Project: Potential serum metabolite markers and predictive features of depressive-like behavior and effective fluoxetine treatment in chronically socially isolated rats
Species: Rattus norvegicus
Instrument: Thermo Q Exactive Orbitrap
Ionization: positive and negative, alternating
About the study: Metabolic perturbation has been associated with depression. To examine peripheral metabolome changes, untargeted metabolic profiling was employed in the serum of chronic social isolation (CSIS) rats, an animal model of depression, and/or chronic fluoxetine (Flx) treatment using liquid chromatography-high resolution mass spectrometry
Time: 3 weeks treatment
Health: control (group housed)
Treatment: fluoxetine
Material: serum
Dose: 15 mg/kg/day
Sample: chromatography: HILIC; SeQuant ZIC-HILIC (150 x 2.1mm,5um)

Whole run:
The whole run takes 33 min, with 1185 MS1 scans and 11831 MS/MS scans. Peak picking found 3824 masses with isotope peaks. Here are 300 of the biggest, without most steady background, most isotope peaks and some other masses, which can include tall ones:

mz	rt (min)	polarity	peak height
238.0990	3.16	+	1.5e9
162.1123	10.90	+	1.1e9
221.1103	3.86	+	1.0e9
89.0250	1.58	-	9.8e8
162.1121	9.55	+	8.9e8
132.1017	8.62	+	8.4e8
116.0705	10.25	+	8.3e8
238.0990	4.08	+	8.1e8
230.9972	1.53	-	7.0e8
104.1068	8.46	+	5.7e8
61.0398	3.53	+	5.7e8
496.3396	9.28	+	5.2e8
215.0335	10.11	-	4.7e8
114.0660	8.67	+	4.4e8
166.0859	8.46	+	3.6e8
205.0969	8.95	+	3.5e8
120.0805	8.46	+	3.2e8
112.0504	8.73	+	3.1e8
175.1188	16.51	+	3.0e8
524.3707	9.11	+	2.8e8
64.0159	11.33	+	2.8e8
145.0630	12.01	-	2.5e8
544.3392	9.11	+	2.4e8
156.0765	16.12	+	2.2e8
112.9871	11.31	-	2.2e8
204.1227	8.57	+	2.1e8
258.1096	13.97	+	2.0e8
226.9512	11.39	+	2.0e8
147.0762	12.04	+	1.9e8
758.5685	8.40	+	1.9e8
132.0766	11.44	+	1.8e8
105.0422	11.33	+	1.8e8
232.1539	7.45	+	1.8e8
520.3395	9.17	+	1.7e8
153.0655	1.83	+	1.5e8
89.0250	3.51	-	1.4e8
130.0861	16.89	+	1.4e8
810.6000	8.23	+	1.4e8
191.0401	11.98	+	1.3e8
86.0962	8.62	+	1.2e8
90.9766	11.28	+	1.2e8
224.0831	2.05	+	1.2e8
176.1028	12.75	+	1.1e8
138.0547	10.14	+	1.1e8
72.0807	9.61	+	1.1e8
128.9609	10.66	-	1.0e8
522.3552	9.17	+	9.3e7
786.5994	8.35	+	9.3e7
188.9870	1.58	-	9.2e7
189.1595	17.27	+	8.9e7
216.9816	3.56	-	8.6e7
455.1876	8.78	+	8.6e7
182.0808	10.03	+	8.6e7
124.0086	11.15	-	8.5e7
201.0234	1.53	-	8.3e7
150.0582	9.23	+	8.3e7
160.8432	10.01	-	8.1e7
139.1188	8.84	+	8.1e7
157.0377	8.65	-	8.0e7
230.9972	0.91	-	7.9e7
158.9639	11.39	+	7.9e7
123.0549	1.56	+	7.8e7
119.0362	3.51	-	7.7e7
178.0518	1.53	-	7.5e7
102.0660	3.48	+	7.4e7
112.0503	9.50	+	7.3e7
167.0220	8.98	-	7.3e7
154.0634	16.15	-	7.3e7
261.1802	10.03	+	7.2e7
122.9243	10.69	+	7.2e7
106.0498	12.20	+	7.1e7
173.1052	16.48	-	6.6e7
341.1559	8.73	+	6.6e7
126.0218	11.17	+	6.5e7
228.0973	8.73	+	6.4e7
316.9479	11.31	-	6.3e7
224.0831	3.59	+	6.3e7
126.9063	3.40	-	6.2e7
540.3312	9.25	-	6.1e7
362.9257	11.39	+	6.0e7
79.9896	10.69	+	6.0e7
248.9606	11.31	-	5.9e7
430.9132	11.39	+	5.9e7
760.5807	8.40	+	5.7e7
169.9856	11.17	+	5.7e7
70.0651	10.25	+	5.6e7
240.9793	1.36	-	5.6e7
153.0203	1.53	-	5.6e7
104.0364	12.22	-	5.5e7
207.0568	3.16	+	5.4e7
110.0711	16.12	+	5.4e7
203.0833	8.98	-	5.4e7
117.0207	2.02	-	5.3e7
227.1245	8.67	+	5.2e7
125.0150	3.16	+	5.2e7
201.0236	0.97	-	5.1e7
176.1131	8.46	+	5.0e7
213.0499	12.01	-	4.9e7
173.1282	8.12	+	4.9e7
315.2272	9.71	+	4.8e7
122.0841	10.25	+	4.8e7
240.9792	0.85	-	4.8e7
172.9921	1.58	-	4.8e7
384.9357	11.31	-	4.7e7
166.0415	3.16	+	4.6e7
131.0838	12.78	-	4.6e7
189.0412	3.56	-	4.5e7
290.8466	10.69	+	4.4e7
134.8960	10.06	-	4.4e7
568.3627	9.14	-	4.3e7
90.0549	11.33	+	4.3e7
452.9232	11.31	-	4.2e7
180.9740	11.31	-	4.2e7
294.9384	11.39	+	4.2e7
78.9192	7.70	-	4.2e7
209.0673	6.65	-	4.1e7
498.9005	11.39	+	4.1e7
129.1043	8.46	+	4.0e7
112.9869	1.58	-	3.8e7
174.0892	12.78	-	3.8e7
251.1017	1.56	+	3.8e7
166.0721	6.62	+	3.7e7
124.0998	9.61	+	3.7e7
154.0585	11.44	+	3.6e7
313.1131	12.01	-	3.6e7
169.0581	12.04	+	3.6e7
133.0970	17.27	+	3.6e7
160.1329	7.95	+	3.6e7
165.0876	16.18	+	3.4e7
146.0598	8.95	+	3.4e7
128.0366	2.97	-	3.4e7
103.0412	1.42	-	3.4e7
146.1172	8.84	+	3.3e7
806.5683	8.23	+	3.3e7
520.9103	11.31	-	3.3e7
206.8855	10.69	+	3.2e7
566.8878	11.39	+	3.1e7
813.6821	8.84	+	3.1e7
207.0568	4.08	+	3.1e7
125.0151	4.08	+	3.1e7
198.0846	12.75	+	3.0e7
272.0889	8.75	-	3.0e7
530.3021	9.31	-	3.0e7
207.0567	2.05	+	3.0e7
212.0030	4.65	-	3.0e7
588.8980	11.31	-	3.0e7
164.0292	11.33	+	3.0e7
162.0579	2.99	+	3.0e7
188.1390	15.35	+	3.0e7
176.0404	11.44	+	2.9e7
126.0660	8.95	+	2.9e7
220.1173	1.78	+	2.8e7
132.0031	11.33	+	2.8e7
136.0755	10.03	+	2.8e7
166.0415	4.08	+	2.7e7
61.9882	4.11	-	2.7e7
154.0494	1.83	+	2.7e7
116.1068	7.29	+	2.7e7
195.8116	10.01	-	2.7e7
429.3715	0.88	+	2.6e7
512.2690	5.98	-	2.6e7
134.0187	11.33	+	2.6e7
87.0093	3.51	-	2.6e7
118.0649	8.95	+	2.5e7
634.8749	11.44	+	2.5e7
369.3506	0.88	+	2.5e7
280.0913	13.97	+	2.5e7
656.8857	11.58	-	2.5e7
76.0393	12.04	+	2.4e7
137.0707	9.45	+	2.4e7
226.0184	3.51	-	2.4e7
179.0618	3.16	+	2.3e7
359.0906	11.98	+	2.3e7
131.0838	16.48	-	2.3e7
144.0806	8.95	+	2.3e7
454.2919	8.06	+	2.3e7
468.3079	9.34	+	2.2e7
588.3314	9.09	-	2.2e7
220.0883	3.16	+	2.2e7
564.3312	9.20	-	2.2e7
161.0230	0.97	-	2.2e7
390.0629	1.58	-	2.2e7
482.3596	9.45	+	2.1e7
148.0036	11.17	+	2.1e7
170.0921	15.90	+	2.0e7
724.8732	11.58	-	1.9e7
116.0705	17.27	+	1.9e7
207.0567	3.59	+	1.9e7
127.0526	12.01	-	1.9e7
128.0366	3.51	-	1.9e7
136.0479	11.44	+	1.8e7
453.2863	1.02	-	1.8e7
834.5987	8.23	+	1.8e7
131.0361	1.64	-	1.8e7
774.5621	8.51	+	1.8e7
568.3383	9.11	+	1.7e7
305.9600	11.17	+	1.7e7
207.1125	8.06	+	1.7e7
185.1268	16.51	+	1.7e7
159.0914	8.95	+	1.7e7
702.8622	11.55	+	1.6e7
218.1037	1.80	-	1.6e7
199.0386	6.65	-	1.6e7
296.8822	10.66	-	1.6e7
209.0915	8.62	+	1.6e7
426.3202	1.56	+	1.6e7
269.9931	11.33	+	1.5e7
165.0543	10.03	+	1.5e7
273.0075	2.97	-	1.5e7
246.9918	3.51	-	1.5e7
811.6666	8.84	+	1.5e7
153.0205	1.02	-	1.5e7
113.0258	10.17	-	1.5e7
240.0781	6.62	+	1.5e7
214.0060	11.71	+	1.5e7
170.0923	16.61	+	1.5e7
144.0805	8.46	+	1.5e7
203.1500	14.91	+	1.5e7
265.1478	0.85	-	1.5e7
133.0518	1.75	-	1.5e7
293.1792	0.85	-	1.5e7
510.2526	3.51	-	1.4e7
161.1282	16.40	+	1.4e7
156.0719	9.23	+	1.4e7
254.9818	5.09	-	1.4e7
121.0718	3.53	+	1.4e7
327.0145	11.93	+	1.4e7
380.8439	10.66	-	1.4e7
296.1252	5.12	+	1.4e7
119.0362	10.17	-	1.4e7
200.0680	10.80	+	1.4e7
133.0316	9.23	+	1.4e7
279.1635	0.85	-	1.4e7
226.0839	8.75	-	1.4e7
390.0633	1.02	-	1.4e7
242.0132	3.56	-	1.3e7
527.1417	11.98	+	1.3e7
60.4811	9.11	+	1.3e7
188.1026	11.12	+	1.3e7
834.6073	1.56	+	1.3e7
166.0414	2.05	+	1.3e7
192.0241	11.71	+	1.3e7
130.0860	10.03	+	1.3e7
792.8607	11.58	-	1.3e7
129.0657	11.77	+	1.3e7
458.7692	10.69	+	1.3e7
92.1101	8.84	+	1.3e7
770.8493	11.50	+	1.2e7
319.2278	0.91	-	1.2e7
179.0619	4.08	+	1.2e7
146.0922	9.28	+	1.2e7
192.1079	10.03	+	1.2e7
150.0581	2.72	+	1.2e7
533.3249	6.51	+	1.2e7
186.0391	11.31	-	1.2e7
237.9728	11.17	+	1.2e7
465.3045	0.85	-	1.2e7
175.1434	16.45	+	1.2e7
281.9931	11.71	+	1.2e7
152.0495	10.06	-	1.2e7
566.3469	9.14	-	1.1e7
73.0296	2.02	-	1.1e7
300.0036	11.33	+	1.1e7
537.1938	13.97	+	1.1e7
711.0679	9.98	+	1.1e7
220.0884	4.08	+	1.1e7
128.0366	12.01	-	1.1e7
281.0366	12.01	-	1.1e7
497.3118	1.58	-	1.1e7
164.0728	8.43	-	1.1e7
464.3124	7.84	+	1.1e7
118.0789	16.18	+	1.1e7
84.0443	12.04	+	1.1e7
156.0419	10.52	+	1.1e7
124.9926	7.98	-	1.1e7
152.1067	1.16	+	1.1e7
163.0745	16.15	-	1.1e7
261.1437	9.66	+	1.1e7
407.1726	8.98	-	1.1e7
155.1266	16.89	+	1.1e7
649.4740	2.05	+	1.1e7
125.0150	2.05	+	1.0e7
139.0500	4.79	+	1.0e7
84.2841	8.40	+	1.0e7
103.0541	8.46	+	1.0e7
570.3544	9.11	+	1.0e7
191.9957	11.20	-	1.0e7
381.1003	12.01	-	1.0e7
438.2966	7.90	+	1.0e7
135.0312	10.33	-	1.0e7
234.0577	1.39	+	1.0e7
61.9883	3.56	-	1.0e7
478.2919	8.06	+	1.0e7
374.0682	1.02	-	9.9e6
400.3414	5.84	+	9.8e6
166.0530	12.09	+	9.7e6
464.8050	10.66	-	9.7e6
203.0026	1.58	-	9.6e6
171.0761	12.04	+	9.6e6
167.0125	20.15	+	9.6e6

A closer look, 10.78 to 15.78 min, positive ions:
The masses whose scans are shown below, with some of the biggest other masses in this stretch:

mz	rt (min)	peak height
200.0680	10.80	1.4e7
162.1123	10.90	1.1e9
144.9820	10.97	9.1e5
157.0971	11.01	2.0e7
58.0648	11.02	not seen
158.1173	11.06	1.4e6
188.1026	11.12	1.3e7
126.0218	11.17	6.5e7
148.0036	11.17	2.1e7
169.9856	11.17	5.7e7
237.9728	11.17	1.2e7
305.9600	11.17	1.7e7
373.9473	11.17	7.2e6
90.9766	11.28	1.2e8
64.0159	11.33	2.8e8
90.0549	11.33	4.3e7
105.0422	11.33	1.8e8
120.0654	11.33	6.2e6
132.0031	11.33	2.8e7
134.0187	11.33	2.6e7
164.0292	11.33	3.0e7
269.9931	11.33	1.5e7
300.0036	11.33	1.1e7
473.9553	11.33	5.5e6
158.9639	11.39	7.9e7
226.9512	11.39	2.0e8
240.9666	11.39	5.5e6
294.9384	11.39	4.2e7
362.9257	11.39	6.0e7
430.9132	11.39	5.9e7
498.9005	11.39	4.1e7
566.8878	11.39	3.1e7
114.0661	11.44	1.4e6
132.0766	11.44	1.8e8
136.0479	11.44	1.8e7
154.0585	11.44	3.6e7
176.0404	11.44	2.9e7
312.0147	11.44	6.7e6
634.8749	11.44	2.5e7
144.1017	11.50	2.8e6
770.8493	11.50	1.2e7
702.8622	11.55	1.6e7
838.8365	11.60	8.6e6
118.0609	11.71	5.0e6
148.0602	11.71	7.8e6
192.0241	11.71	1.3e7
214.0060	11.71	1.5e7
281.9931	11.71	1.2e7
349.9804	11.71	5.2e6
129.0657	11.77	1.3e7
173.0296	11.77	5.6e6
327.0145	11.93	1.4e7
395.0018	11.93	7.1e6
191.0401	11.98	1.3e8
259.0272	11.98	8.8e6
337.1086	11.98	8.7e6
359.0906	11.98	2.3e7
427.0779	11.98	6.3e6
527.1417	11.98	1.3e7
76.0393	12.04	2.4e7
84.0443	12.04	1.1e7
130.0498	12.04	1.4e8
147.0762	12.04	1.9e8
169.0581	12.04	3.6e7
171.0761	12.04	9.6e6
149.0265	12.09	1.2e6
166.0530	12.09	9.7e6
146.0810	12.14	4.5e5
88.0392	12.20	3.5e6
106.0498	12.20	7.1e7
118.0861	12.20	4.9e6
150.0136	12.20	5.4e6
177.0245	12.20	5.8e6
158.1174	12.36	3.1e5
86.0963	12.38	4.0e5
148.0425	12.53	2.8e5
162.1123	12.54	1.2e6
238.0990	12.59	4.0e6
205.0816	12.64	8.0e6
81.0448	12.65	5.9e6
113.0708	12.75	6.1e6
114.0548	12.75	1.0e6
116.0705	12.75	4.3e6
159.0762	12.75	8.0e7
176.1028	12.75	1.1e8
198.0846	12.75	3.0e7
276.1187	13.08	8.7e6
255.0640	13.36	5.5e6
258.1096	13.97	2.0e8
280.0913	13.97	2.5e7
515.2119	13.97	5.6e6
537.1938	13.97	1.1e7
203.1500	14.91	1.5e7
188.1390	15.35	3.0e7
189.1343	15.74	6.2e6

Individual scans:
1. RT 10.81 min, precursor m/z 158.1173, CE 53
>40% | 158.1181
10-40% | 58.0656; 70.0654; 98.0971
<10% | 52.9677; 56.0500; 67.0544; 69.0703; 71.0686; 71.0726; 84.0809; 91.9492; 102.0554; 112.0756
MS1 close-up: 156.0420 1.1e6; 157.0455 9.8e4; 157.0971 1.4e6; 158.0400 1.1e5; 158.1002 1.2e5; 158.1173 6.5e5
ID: Ion formula C8H16NO2+; adduct and structure open. Estimated probability 0.98.
Peak formulas, by exact mass:
- m/z 158.1181 precursor
- m/z 112.0756 C6H10NO+ loss of C2H6O
- m/z 102.0554 C4H8NO2+ loss of C4H8
- m/z 98.0971 C6H12N+ loss of C2H4O2
- m/z 84.0809 C5H10N+ loss of C3H6O2
- m/z 70.0654 C4H8N+ loss of C4H8O2
- m/z 69.0703 C5H9+ loss of C3H7NO2
- m/z 67.0544 C5H7+ loss of C3H9NO2
- m/z 58.0656 C3H8N+
- m/z 56.0500 C3H6N+

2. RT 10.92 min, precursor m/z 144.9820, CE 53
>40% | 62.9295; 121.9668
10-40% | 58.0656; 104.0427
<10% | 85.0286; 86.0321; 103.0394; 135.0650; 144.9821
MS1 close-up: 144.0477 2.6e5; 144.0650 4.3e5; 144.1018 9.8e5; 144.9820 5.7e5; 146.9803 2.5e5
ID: Reads as inorganic or metal-containing ion. A better scan would help confirm this. Estimated probability 0.78.

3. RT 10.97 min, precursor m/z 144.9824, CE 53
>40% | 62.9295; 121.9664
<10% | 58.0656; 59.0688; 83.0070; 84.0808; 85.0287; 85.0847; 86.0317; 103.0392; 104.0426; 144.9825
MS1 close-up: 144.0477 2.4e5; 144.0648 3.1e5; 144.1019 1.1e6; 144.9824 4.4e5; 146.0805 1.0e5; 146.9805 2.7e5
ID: Reads as inorganic or metal-containing ion. A better scan would help confirm this. Estimated probability 0.76.

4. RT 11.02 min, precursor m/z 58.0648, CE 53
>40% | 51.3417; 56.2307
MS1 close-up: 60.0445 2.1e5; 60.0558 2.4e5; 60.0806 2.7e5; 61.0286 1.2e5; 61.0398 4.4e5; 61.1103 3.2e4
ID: Ion formula probably C3H8N+. Possibly formed in the source. Some main peaks are unassigned, so the spectrum may be mixed.

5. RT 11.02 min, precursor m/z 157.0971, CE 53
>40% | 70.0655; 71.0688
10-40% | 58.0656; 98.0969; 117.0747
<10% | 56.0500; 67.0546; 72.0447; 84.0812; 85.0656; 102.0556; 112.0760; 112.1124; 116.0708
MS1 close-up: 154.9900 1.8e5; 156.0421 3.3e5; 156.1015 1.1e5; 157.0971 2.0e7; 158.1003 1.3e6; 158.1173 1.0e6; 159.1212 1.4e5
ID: Ion formula C7H13N2O2+; adduct and structure open. Estimated probability 0.95.
Peak formulas, by exact mass:
- m/z 112.0760 C6H10NO+ loss of CH3NO
- m/z 98.0969 C6H12N+ loss of CHNO2
- m/z 84.0812 C5H10N+ loss of C2H3NO2
- m/z 70.0655 C4H8N+ loss of C3H5NO2
- m/z 67.0546 C5H7+ loss of C2H6N2O2
- m/z 58.0656 C3H8N+ loss of C4H5NO2
- m/z 56.0500 C3H6N+

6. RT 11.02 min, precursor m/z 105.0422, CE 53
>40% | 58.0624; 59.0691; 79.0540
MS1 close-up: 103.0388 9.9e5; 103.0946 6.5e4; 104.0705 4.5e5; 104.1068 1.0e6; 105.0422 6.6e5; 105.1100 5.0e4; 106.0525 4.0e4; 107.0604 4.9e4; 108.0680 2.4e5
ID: Ion formula C4H6N2Na+; adduct and structure open. This ion alone may not settle the call. Some main peaks are unassigned, so the spectrum may be mixed.

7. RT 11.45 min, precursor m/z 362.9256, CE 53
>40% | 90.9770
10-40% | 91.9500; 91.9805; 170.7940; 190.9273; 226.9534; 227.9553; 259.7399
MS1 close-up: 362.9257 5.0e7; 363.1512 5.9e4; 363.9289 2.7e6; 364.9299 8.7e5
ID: Reads as salt cluster ion. Estimated probability 0.80.

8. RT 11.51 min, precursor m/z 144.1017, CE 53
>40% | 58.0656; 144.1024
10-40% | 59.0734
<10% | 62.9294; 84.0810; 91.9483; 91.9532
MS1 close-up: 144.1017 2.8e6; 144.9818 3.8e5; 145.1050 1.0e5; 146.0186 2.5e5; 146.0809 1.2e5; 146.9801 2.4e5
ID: Ion formula C7H14NO2+; adduct and structure open. Estimated probability 1.00.
Ranked candidates for C7H14NO2 [M]+:
- trimethyl-(2-oxooxolan-3-yl)azanium, C[N+](C)(C)C1CCOC1=O (15%)
- 4-(trimethylammonio)but-2-enoate, C[N+](C)(C)CC=CC(=O)O (7%)
- none of these (78%)
Peak formulas, by exact mass:
- m/z 144.1024 precursor
- m/z 58.0656 C3H8N+ loss of C4H6O2

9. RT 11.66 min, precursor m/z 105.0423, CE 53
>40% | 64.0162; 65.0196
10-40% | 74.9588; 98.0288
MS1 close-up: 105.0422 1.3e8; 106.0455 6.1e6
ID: Ion formula probably C4H6N2Na+. Some main peaks are unassigned, so the spectrum may be mixed.

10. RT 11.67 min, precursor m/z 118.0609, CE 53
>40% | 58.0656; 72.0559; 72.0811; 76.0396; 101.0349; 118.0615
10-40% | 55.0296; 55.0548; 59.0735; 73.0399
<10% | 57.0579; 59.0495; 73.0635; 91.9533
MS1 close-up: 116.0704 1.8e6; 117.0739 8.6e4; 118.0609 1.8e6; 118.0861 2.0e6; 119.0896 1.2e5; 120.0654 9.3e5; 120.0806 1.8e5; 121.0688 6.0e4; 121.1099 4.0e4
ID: C3H8N3O2+; most likely C3H7N3O2 as [M+H]+. No structure assigned. Estimated probability 0.97.
Peak formulas, by exact mass:
- m/z 118.0615 precursor
- m/z 101.0349 C3H5N2O2+ loss of NH3
- m/z 76.0396 C2H6NO2+ loss of CH2N2
- m/z 73.0399 C2H5N2O+ loss of CH3NO
- m/z 55.0296 C2H3N2+ loss of CH5NO2

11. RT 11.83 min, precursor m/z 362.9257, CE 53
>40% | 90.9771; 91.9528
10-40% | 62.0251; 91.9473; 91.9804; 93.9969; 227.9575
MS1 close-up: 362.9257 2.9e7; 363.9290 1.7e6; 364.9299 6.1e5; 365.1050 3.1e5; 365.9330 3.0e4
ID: Reads as salt cluster ion. Estimated probability 0.80.

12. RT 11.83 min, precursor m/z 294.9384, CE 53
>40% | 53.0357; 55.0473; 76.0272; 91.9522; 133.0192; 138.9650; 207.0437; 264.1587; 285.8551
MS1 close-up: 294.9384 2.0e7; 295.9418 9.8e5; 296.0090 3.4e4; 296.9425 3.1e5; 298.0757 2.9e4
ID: Reads as salt cluster ion. A better scan would help confirm this. Estimated probability 0.78.

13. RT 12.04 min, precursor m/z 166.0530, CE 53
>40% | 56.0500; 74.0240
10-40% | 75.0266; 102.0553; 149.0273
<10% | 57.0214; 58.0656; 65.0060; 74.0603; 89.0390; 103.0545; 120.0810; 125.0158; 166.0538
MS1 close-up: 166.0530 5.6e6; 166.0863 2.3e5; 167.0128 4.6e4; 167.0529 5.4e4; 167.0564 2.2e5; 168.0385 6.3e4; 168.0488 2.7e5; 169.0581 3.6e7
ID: C5H11NO3S, seen as [M+H]+. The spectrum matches Methionine sulfoxide, C(C[S+](C)[O-])C(N)C(=O)O (MSI level 2).
Peak formulas, by exact mass:
- m/z 166.0538 precursor
- m/z 149.0273 C5H9O3S+ loss of NH3
- m/z 102.0553 C4H8NO2+ (*CCC(N)C(=O)O)
- m/z 74.0603 C3H8NO+ loss of C2H4O2S
- m/z 74.0240 C2H4NO2+ loss of C3H8OS
- m/z 65.0060 CH5OS+
- m/z 58.0656 C3H8N+
- m/z 56.0500 C3H6N+

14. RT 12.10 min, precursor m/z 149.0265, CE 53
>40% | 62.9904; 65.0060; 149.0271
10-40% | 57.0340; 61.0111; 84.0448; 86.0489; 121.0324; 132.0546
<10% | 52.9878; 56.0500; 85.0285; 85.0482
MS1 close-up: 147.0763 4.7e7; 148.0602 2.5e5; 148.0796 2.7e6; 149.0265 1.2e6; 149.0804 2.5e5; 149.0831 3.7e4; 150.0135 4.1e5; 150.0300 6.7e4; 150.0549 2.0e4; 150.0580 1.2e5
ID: Comes out with scan 13, and the two masses fit one molecule, C5H11NO3S, as [M+H]+ there and [M+H-NH3]+ here. That would make the ion C5H9O3S+.
Peak formulas, by exact mass:
- m/z 149.0271 precursor
- m/z 121.0324 C4H9O2S+ loss of CO
- m/z 85.0285 C4H5O2+ loss of CH4OS
- m/z 65.0060 CH5OS+ loss of C4H4O2
- m/z 62.9904 CH3OS+ loss of C4H6O2
- m/z 61.0111 C2H5S+ loss of C3H4O3
- m/z 57.0340 C3H5O+ loss of C2H4O2S

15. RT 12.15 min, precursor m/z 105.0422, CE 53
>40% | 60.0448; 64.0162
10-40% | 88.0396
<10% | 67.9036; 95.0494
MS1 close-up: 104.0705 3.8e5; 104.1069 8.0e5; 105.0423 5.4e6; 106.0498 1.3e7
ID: Ion formula C4H6N2Na+; adduct and structure open. This ion alone may not settle the call. Some main peaks are unassigned, so the spectrum may be mixed.

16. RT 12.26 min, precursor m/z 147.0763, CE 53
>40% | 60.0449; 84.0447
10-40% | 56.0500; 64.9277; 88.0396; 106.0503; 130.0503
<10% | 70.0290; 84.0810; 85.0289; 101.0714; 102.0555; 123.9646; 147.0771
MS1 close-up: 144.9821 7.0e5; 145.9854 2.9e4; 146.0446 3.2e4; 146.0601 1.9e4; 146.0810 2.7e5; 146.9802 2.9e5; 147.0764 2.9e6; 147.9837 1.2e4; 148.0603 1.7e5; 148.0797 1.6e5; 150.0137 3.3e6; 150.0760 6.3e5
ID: Ion formula C5H11N2O3+; adduct and structure open. Estimated probability 1.00. Class: Carboxylic acids and derivatives.
Peak formulas, by exact mass:
- m/z 147.0771 precursor
- m/z 130.0503 C5H8NO3+ loss of NH3
- m/z 106.0503 C3H8NO3+ loss of C2H3N
- m/z 88.0396 C3H6NO2+ loss of C2H5NO
- m/z 84.0447 C4H6NO+ loss of CH5NO2
- m/z 60.0449 C2H6NO+ loss of C3H5NO2
- m/z 56.0500 C3H6N+ loss of C2H5NO3

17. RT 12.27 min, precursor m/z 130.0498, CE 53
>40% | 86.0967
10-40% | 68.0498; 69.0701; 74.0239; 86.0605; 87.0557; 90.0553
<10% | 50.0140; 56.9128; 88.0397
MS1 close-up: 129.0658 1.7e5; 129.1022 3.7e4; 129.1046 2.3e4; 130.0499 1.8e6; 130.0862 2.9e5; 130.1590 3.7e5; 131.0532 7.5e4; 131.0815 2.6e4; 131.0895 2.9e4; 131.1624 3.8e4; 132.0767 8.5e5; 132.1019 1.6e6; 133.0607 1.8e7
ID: Appears at about the same time as scan 16, and together they fit one molecule, C5H10N2O3, as [M+H]+ there and [M+H-NH3]+ here. So this ion is probably C5H8NO3+.

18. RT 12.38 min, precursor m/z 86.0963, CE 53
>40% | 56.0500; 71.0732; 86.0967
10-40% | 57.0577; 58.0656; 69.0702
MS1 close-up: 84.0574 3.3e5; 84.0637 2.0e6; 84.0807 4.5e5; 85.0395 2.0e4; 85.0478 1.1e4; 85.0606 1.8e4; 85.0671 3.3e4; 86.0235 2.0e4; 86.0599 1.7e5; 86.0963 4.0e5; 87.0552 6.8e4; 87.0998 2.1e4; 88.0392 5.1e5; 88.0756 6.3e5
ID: Ion formula C5H12N+; adduct and structure open. Estimated probability 1.00.
Peak formulas, by exact mass:
- m/z 86.0967 precursor
- m/z 69.0702 C5H9+ loss of NH3
- m/z 58.0656 C3H8N+ loss of C2H4
- m/z 56.0500 C3H6N+ loss of C2H6

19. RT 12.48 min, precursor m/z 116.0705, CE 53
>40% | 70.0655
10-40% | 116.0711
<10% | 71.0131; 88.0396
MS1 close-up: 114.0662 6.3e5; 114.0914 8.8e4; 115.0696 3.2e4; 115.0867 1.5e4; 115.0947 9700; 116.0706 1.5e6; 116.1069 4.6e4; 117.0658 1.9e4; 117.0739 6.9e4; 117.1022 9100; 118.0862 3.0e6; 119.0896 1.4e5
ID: C5H10NO2+; most likely C5H9NO2 as [M+H]+. No structure assigned. Estimated probability 0.77.
Ranked candidates for C5H9NO2 [M+H]+:
- Proline, O=C(O)C1CCCN1 (34%)
- none of these (66%)
Peak formulas, by exact mass:
- m/z 116.0711 precursor
- m/z 70.0655 C4H8N+ loss of CH2O2

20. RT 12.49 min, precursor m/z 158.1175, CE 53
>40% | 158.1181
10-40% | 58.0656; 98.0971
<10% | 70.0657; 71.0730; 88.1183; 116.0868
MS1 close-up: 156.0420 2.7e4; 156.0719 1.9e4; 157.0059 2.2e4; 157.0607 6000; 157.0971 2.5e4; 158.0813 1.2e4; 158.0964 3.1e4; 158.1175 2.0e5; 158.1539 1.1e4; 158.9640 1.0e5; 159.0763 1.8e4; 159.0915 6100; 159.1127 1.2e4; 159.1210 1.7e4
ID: Ion formula C8H16NO2+; adduct and structure open. Estimated probability 0.93.
Ranked candidates for C8H15NO2 [M+H]+:
- methyl (3S)-1-methylpiperidine-3-carboxylate, COC(=O)C1CCCN(C)C1 (12%)
- none of these (88%)
Peak formulas, by exact mass:
- m/z 158.1181 precursor
- m/z 98.0971 C6H12N+ loss of C2H4O2
- m/z 70.0657 C4H8N+ loss of C4H8O2
- m/z 58.0656 C3H8N+

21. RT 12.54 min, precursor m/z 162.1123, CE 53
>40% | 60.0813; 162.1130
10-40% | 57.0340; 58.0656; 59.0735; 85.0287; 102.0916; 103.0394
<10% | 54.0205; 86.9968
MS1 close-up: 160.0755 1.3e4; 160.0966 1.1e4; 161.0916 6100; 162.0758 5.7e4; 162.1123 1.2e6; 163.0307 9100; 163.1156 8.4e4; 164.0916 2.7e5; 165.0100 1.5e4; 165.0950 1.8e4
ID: Ion formula C7H16NO3+; adduct and structure open. Estimated probability 1.00.
Peak formulas, by exact mass:
- m/z 162.1130 precursor
- m/z 103.0394 C4H7O3+ loss of C3H9N
- m/z 102.0916 C5H12NO+ loss of C2H4O2
- m/z 85.0287 C4H5O2+
- m/z 60.0813 C3H10N+
- m/z 58.0656 C3H8N+
- m/z 57.0340 C3H5O+

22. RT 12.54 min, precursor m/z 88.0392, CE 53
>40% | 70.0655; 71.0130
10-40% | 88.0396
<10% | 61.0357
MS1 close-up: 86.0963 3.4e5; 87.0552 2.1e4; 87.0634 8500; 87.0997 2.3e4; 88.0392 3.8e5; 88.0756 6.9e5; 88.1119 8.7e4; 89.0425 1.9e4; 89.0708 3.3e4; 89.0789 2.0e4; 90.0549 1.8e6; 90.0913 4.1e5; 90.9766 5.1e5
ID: Ion formula C3H6NO2+; adduct and structure open. Estimated probability 1.00.
Peak formulas, by exact mass:
- m/z 88.0396 precursor
- m/z 71.0130 C3H3O2+ loss of NH3

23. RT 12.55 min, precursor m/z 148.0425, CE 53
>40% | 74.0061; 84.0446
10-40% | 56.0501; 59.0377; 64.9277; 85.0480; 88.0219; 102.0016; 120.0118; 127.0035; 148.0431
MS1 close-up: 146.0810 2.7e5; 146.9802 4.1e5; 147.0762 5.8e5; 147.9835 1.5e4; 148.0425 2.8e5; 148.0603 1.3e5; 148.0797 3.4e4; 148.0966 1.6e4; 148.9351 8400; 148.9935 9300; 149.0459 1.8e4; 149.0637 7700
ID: Ion formula C5H10NO2S+; adduct and structure open. Estimated probability 0.98.
Peak formulas, by exact mass:
- m/z 148.0431 precursor
- m/z 120.0118 C3H6NO2S+ loss of C2H4
- m/z 102.0016 C3H4NOS+ loss of C2H6O
- m/z 88.0219 C3H6NS+ loss of C2H4O2
- m/z 84.0446 C4H6NO+ loss of CH4OS
- m/z 74.0061 C2H4NS+ loss of C3H6O2
- m/z 56.0501 C3H6N+ loss of C2H4O2S

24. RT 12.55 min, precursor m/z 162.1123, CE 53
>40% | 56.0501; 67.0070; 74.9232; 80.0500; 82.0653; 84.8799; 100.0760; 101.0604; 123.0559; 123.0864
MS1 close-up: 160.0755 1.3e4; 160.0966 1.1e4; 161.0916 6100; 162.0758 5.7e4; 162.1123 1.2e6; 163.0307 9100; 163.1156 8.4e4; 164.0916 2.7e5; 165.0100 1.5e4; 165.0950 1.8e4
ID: Ion formula C7H16NO3+; adduct and structure open. Estimated probability 0.93.
Peak formulas, by exact mass:
- m/z 101.0604 C5H9O2+ loss of C2H7NO
- m/z 100.0760 C5H10NO+ loss of C2H6O2
- m/z 82.0653 C5H8N+
- m/z 80.0500 C5H6N+
- m/z 56.0501 C3H6N+

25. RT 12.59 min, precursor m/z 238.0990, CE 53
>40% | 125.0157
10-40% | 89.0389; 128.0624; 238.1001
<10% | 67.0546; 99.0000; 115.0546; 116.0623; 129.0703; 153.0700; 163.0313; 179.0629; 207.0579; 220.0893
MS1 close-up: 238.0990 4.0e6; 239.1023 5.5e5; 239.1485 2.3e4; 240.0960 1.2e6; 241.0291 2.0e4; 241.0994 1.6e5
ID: [M+H]+ of Ketamine (C13H16ClNO); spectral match. C1CCCC(NC)(c2ccccc2Cl)C1=O.
Peak formulas, by exact mass:
- m/z 238.1001 precursor
- m/z 163.0313 C10H8Cl+ loss of C3H9NO
- m/z 129.0703 C10H9+
- m/z 128.0624 C10H8+•
- m/z 125.0157 C7H6Cl+ chlorobenzyl
- m/z 115.0546 C9H7+
- m/z 99.0000 C5H4Cl+
- m/z 89.0389 C7H5+
- m/z 67.0546 C5H7+

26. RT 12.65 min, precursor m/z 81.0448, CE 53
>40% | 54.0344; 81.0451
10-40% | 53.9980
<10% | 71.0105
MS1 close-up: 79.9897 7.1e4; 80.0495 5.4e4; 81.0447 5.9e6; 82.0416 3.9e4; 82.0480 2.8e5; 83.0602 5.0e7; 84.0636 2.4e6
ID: Ion formula C4H5N2+; adduct and structure open. Estimated probability 0.99.
Ranked candidates for C4H4N2 [M+H]+:
- Pyrimidine, c1cncnc1 (16%)
- Pyrazine, c1cnccn1 (10%)
- none of these (74%)
Peak formulas, by exact mass:
- m/z 81.0451 precursor
- m/z 54.0344 C3H4N+ loss of HCN

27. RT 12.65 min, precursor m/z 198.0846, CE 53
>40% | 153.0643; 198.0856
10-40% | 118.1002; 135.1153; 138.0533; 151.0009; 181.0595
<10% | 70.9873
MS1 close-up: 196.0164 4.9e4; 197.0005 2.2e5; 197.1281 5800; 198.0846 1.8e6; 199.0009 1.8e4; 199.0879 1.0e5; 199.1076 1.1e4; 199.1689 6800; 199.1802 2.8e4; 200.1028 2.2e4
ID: C6H13N3NaO3+; most likely C6H13N3O3 as [M+Na]+. No structure assigned. Estimated probability 0.94. Class: Carboxylic acids and derivatives.
Ranked candidates for C6H13N3O3 [M+Na]+:
- Citrulline, NC(=O)NCCCC(N)C(=O)O (27%)
- none of these (73%)
Peak formulas, by exact mass:
- m/z 198.0856 precursor
- m/z 181.0595 C6H10N2NaO3+ loss of NH3
- m/z 153.0643 C5H10N2NaO2+ loss of CH3NO
- m/z 138.0533 C5H9NNaO2+ loss of CH4N2O

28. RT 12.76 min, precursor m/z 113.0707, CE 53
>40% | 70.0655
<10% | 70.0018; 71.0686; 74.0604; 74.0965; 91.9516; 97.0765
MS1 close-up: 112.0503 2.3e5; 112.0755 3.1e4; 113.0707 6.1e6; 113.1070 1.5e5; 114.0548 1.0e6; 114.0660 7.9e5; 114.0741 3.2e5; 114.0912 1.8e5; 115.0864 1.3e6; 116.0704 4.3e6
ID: Ion formula C5H9N2O+; adduct and structure open. Estimated probability 0.90.
Peak formulas, by exact mass:
- m/z 70.0655 C4H8N+ loss of HNCO

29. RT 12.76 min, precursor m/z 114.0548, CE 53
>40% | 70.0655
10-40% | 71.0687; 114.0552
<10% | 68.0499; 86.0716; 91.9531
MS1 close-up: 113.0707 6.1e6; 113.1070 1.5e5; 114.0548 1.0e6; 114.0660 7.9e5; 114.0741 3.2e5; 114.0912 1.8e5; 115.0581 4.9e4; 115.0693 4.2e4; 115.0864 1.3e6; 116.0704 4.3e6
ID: C5H8NO2+; most likely C5H7NO2 as [M+H]+. No structure assigned. Estimated probability 0.96.
Ranked candidates for C5H7NO2 [M+H]+:
- 3,4-Dihydro-2H-pyrrole-5-carboxylic acid, O=C(O)C1=NCCC1 (24%)
- 6-oxa-1-azabicyclo[3.2.0]heptan-7-one, O=C1OC2CCCN12 (5%)
- none of these (71%)
Peak formulas, by exact mass:
- m/z 114.0552 precursor
- m/z 70.0655 C4H8N+ loss of CO2
- m/z 68.0499 C4H6N+ loss of CH2O2

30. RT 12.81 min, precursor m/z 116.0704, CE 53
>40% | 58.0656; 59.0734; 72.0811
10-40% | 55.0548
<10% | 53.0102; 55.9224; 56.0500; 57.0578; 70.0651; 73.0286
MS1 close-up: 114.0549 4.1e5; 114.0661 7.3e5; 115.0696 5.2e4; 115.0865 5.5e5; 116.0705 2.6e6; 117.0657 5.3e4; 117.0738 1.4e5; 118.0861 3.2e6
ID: Ion formula C5H10NO2+; adduct and structure open. Estimated probability 0.93.
Ranked candidates for C5H10NO2 [M]+:
- C[N+](C)(C)C(=O)C=O (in silico) (13%)
- C[N+]1(C)CC1C(=O)O (in silico) (5%)
- C[N+](C)(C)C1OC1=O (in silico) (4%)
- 3,3-dimethyl-1,3-oxazolidin-3-ium-2-one, C[N+]1(C)CCOC1=O (4%)
- none of these (74%)
Peak formulas, by exact mass:
- m/z 72.0811 C4H10N+ loss of CO2
- m/z 58.0656 C3H8N+ loss of C2H2O2
- m/z 55.0548 C4H7+ loss of CH3NO2

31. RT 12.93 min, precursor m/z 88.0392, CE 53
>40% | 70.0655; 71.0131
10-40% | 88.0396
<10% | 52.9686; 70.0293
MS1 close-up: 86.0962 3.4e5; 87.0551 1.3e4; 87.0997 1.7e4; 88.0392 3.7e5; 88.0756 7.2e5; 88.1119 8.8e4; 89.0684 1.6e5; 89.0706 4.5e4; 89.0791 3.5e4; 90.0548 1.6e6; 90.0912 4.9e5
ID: Ion formula C3H6NO2+; adduct and structure open. Estimated probability 1.00.
Peak formulas, by exact mass:
- m/z 88.0396 precursor
- m/z 71.0131 C3H3O2+ loss of NH3
- m/z 70.0293 C3H4NO+ loss of H2O

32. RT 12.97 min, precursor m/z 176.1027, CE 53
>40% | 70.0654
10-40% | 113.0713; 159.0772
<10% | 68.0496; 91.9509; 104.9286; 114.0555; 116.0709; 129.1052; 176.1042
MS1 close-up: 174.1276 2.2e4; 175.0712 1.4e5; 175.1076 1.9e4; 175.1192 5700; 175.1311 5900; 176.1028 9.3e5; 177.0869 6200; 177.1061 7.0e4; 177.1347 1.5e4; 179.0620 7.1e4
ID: This mass peaks at the same time as that of scan 27, and the two masses fit one molecule, C6H13N3O3, as [M+Na]+ there and [M+H]+ here. C6H13N3O3, seen as [M+H]+. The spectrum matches Citrulline, NC(CCCNC(=N)O)C(=O)O (MSI level 2).
Peak formulas, by exact mass:
- m/z 176.1042 precursor
- m/z 159.0772 C6H11N2O3+ loss of NH3
- m/z 116.0709 C5H10NO2+ (*CCCC(N)C(=O)O)
- m/z 114.0555 C5H8NO2+ loss of CH6N2O
- m/z 113.0713 C5H9N2O+ loss of CH5NO2
- m/z 70.0654 C4H8N+
- m/z 68.0496 C4H6N+

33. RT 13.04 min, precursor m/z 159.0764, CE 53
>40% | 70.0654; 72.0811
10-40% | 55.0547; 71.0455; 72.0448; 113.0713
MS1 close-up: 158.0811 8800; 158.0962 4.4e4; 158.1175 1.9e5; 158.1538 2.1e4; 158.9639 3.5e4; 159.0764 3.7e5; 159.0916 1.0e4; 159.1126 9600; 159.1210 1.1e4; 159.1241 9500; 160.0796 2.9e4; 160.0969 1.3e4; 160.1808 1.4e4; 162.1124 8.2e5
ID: Appears at about the same time as scan 32, and the two masses fit one molecule, C6H13N3O3, as [M+H]+ there and [M+H-NH3]+ here. That would make the ion C6H11N2O3+.
Peak formulas, by exact mass:
- m/z 113.0713 C5H9N2O+ loss of CH2O2
- m/z 72.0811 C4H10N+ loss of C2HNO3
- m/z 72.0448 C3H6NO+ loss of C3H5NO2
- m/z 70.0654 C4H8N+ loss of C2H3NO3
- m/z 55.0547 C4H7+

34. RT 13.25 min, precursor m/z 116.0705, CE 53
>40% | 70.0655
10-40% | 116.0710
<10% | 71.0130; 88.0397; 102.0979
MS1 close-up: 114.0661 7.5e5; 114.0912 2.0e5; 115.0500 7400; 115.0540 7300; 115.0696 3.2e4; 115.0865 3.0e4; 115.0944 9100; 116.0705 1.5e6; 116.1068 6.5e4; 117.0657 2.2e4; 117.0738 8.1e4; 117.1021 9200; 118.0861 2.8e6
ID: Ion formula C5H10NO2+; adduct and structure open. Possibly formed in the source. Estimated probability 1.00.
Peak formulas, by exact mass:
- m/z 116.0710 precursor
- m/z 71.0130 C3H3O2+ loss of C2H7N
- m/z 70.0655 C4H8N+ loss of CH2O2

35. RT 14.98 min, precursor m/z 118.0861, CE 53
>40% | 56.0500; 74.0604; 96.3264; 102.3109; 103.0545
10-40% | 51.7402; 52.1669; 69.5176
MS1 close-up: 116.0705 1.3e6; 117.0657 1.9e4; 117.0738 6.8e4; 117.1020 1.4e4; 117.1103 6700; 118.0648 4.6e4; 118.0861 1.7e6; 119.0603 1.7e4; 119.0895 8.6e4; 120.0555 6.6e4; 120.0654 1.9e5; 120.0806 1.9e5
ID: Ion formula C5H12NO2+; adduct and structure open. Some main peaks are unassigned, so the spectrum may be mixed.

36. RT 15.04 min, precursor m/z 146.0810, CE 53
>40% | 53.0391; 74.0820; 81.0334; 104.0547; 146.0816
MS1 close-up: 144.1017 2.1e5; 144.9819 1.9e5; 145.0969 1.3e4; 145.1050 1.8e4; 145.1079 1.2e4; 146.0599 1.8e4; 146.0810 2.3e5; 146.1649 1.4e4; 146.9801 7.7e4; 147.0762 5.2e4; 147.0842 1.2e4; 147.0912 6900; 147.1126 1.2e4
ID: Ion formula C6H12NO3+; adduct and structure open.

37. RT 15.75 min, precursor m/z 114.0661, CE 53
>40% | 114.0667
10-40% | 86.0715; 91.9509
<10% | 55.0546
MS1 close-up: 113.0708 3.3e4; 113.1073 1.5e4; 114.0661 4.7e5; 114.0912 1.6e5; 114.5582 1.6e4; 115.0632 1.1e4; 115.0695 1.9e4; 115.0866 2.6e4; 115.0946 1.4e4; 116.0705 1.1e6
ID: C4H8N3O+; most likely C4H7N3O as [M+H]+. No structure assigned.

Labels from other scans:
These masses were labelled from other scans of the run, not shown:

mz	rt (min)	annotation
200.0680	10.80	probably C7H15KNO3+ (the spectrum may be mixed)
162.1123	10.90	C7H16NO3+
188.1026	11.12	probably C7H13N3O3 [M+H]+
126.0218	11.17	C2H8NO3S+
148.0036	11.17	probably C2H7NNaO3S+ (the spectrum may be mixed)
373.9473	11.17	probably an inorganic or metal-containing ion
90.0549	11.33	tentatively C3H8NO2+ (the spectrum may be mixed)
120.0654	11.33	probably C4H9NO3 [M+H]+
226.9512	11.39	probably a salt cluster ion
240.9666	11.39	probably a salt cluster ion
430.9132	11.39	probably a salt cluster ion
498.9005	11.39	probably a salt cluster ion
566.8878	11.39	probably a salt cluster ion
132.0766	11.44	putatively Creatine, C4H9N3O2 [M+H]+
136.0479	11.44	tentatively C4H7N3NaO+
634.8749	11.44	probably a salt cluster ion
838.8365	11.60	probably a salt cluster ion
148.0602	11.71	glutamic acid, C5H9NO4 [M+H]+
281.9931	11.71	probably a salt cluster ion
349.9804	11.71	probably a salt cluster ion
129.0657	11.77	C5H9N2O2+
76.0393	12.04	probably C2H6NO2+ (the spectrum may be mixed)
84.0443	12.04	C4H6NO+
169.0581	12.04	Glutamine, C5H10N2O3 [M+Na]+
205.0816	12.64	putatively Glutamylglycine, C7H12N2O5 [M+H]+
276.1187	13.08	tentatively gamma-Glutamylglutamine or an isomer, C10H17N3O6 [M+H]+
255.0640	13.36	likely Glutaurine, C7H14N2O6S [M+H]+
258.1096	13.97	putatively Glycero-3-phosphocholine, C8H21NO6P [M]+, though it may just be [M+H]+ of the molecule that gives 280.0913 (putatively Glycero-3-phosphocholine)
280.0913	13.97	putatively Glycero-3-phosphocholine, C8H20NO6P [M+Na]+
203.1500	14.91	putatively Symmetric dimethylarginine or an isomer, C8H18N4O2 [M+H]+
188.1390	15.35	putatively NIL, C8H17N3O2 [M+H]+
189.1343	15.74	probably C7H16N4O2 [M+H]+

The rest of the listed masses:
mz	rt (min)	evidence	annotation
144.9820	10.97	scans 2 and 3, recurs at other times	probably an inorganic or metal-containing ion (perhaps background, or a peak's tail)
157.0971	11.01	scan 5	C7H13N2O2+
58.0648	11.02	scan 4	tentatively C3H8N+ (the spectrum may be mixed) (not in the survey scan, so doubtful)
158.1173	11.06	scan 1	C8H16NO2+
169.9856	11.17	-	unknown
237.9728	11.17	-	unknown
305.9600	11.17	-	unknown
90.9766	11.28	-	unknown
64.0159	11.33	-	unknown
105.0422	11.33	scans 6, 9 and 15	probably C4H6N2Na+ (the spectrum may be mixed)
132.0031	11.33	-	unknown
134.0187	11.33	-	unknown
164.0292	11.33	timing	probably [M+2Na-H]+ of the molecule that gives 120.0654 (C4H9NO3)
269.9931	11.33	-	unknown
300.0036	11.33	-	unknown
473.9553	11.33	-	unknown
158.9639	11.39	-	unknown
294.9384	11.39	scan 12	probably a salt cluster ion
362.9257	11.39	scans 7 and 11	probably a salt cluster ion
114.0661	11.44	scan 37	probably C4H7N3O [M+H]+
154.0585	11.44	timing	probably [M+Na]+ of the molecule that gives 132.0766 (putatively Creatine)
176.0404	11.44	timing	probably [M+2Na-H]+ of the molecule that gives 132.0766 (putatively Creatine)
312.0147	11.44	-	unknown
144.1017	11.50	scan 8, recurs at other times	C7H14NO2+ (perhaps background, or a peak's tail)
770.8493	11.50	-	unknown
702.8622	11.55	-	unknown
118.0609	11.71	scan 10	probably C3H7N3O2 [M+H]+
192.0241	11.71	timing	probably [M+2Na-H]+ of the molecule that gives 148.0602 (glutamic acid)
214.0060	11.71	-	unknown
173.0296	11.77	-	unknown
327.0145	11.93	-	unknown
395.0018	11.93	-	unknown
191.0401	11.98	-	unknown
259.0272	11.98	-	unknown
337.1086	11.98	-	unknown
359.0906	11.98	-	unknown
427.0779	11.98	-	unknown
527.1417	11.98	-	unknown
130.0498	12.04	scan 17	probably C5H8NO3+ (the spectrum may be mixed)
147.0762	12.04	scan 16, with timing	probably [M+H]+ of the molecule that gives 169.0581 (Glutamine)
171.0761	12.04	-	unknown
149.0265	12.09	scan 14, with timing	probably [M+H-NH3]+ of the molecule that gives 166.0530 (putatively Methionine sulfoxide)
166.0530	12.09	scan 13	putatively Methionine sulfoxide, C5H11NO3S [M+H]+
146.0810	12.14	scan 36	probably C6H12NO3+
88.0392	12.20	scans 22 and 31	C3H6NO2+
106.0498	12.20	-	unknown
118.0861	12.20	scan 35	probably C5H12NO2+ (the spectrum may be mixed)
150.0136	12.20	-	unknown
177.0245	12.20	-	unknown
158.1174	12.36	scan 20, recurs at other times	C8H16NO2+ (perhaps background, or a peak's tail)
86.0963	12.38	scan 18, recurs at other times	C5H12N+ (perhaps background, or a peak's tail)
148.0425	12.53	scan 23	C5H10NO2S+
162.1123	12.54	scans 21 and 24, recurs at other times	C7H16NO3+ (perhaps background, or a peak's tail)
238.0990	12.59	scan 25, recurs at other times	putatively Ketamine, C13H16ClNO [M+H]+ (perhaps background, or a peak's tail)
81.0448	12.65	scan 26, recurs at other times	C4H5N2+ (perhaps background, or a peak's tail)
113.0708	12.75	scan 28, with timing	C5H9N2O+, probably an in-source fragment of the molecule that gives 176.1028 (putatively Citrulline)
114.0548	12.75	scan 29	probably C5H7NO2 [M+H]+
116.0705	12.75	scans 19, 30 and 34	probably C5H9NO2 [M+H]+
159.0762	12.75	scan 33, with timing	probably [M+H-NH3]+ of the molecule that gives 176.1028 (putatively Citrulline)
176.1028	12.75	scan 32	putatively Citrulline, C6H13N3O3 [M+H]+
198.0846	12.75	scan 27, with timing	probably [M+Na]+ of the molecule that gives 176.1028 (putatively Citrulline)
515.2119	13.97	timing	probably [2M+H]+ of the molecule that gives 280.0913 (putatively Glycero-3-phosphocholine)
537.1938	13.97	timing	probably [2M+Na]+ of the molecule that gives 280.0913 (putatively Glycero-3-phosphocholine)

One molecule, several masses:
- At 11.33 min, 2 masses probably come from one molecule, C4H9NO3: 120.0654 [M+H]+ and 164.0292 [M+2Na-H]+.
- At 11.44 min, 3 masses probably come from one molecule, putatively Creatine (C4H9N3O2): 132.0766 [M+H]+, 154.0585 [M+Na]+ and 176.0404 [M+2Na-H]+.
- At 11.71 min, 2 masses probably come from one molecule, glutamic acid (C5H9NO4): 148.0602 [M+H]+ and 192.0241 [M+2Na-H]+.
- At 12.04 min, 2 masses probably come from one molecule, Glutamine (C5H10N2O3): 169.0581 [M+Na]+ and 147.0762 [M+H]+.
- At 12.09 min, 2 masses probably come from one molecule, putatively Methionine sulfoxide (C5H11NO3S): 166.0530 [M+H]+ and 149.0265 [M+H-NH3]+.
- At 12.75 min, 4 masses probably come from one molecule, putatively Citrulline (C6H13N3O3): 176.1028 [M+H]+, 198.0846 [M+Na]+, 159.0762 [M+H-NH3]+ and 113.0708 fragment.
- At 13.97 min, 3 masses probably come from one molecule, putatively Glycero-3-phosphocholine (C8H20NO6P): 280.0913 [M+Na]+, 515.2119 [2M+H]+ and 537.1938 [2M+Na]+.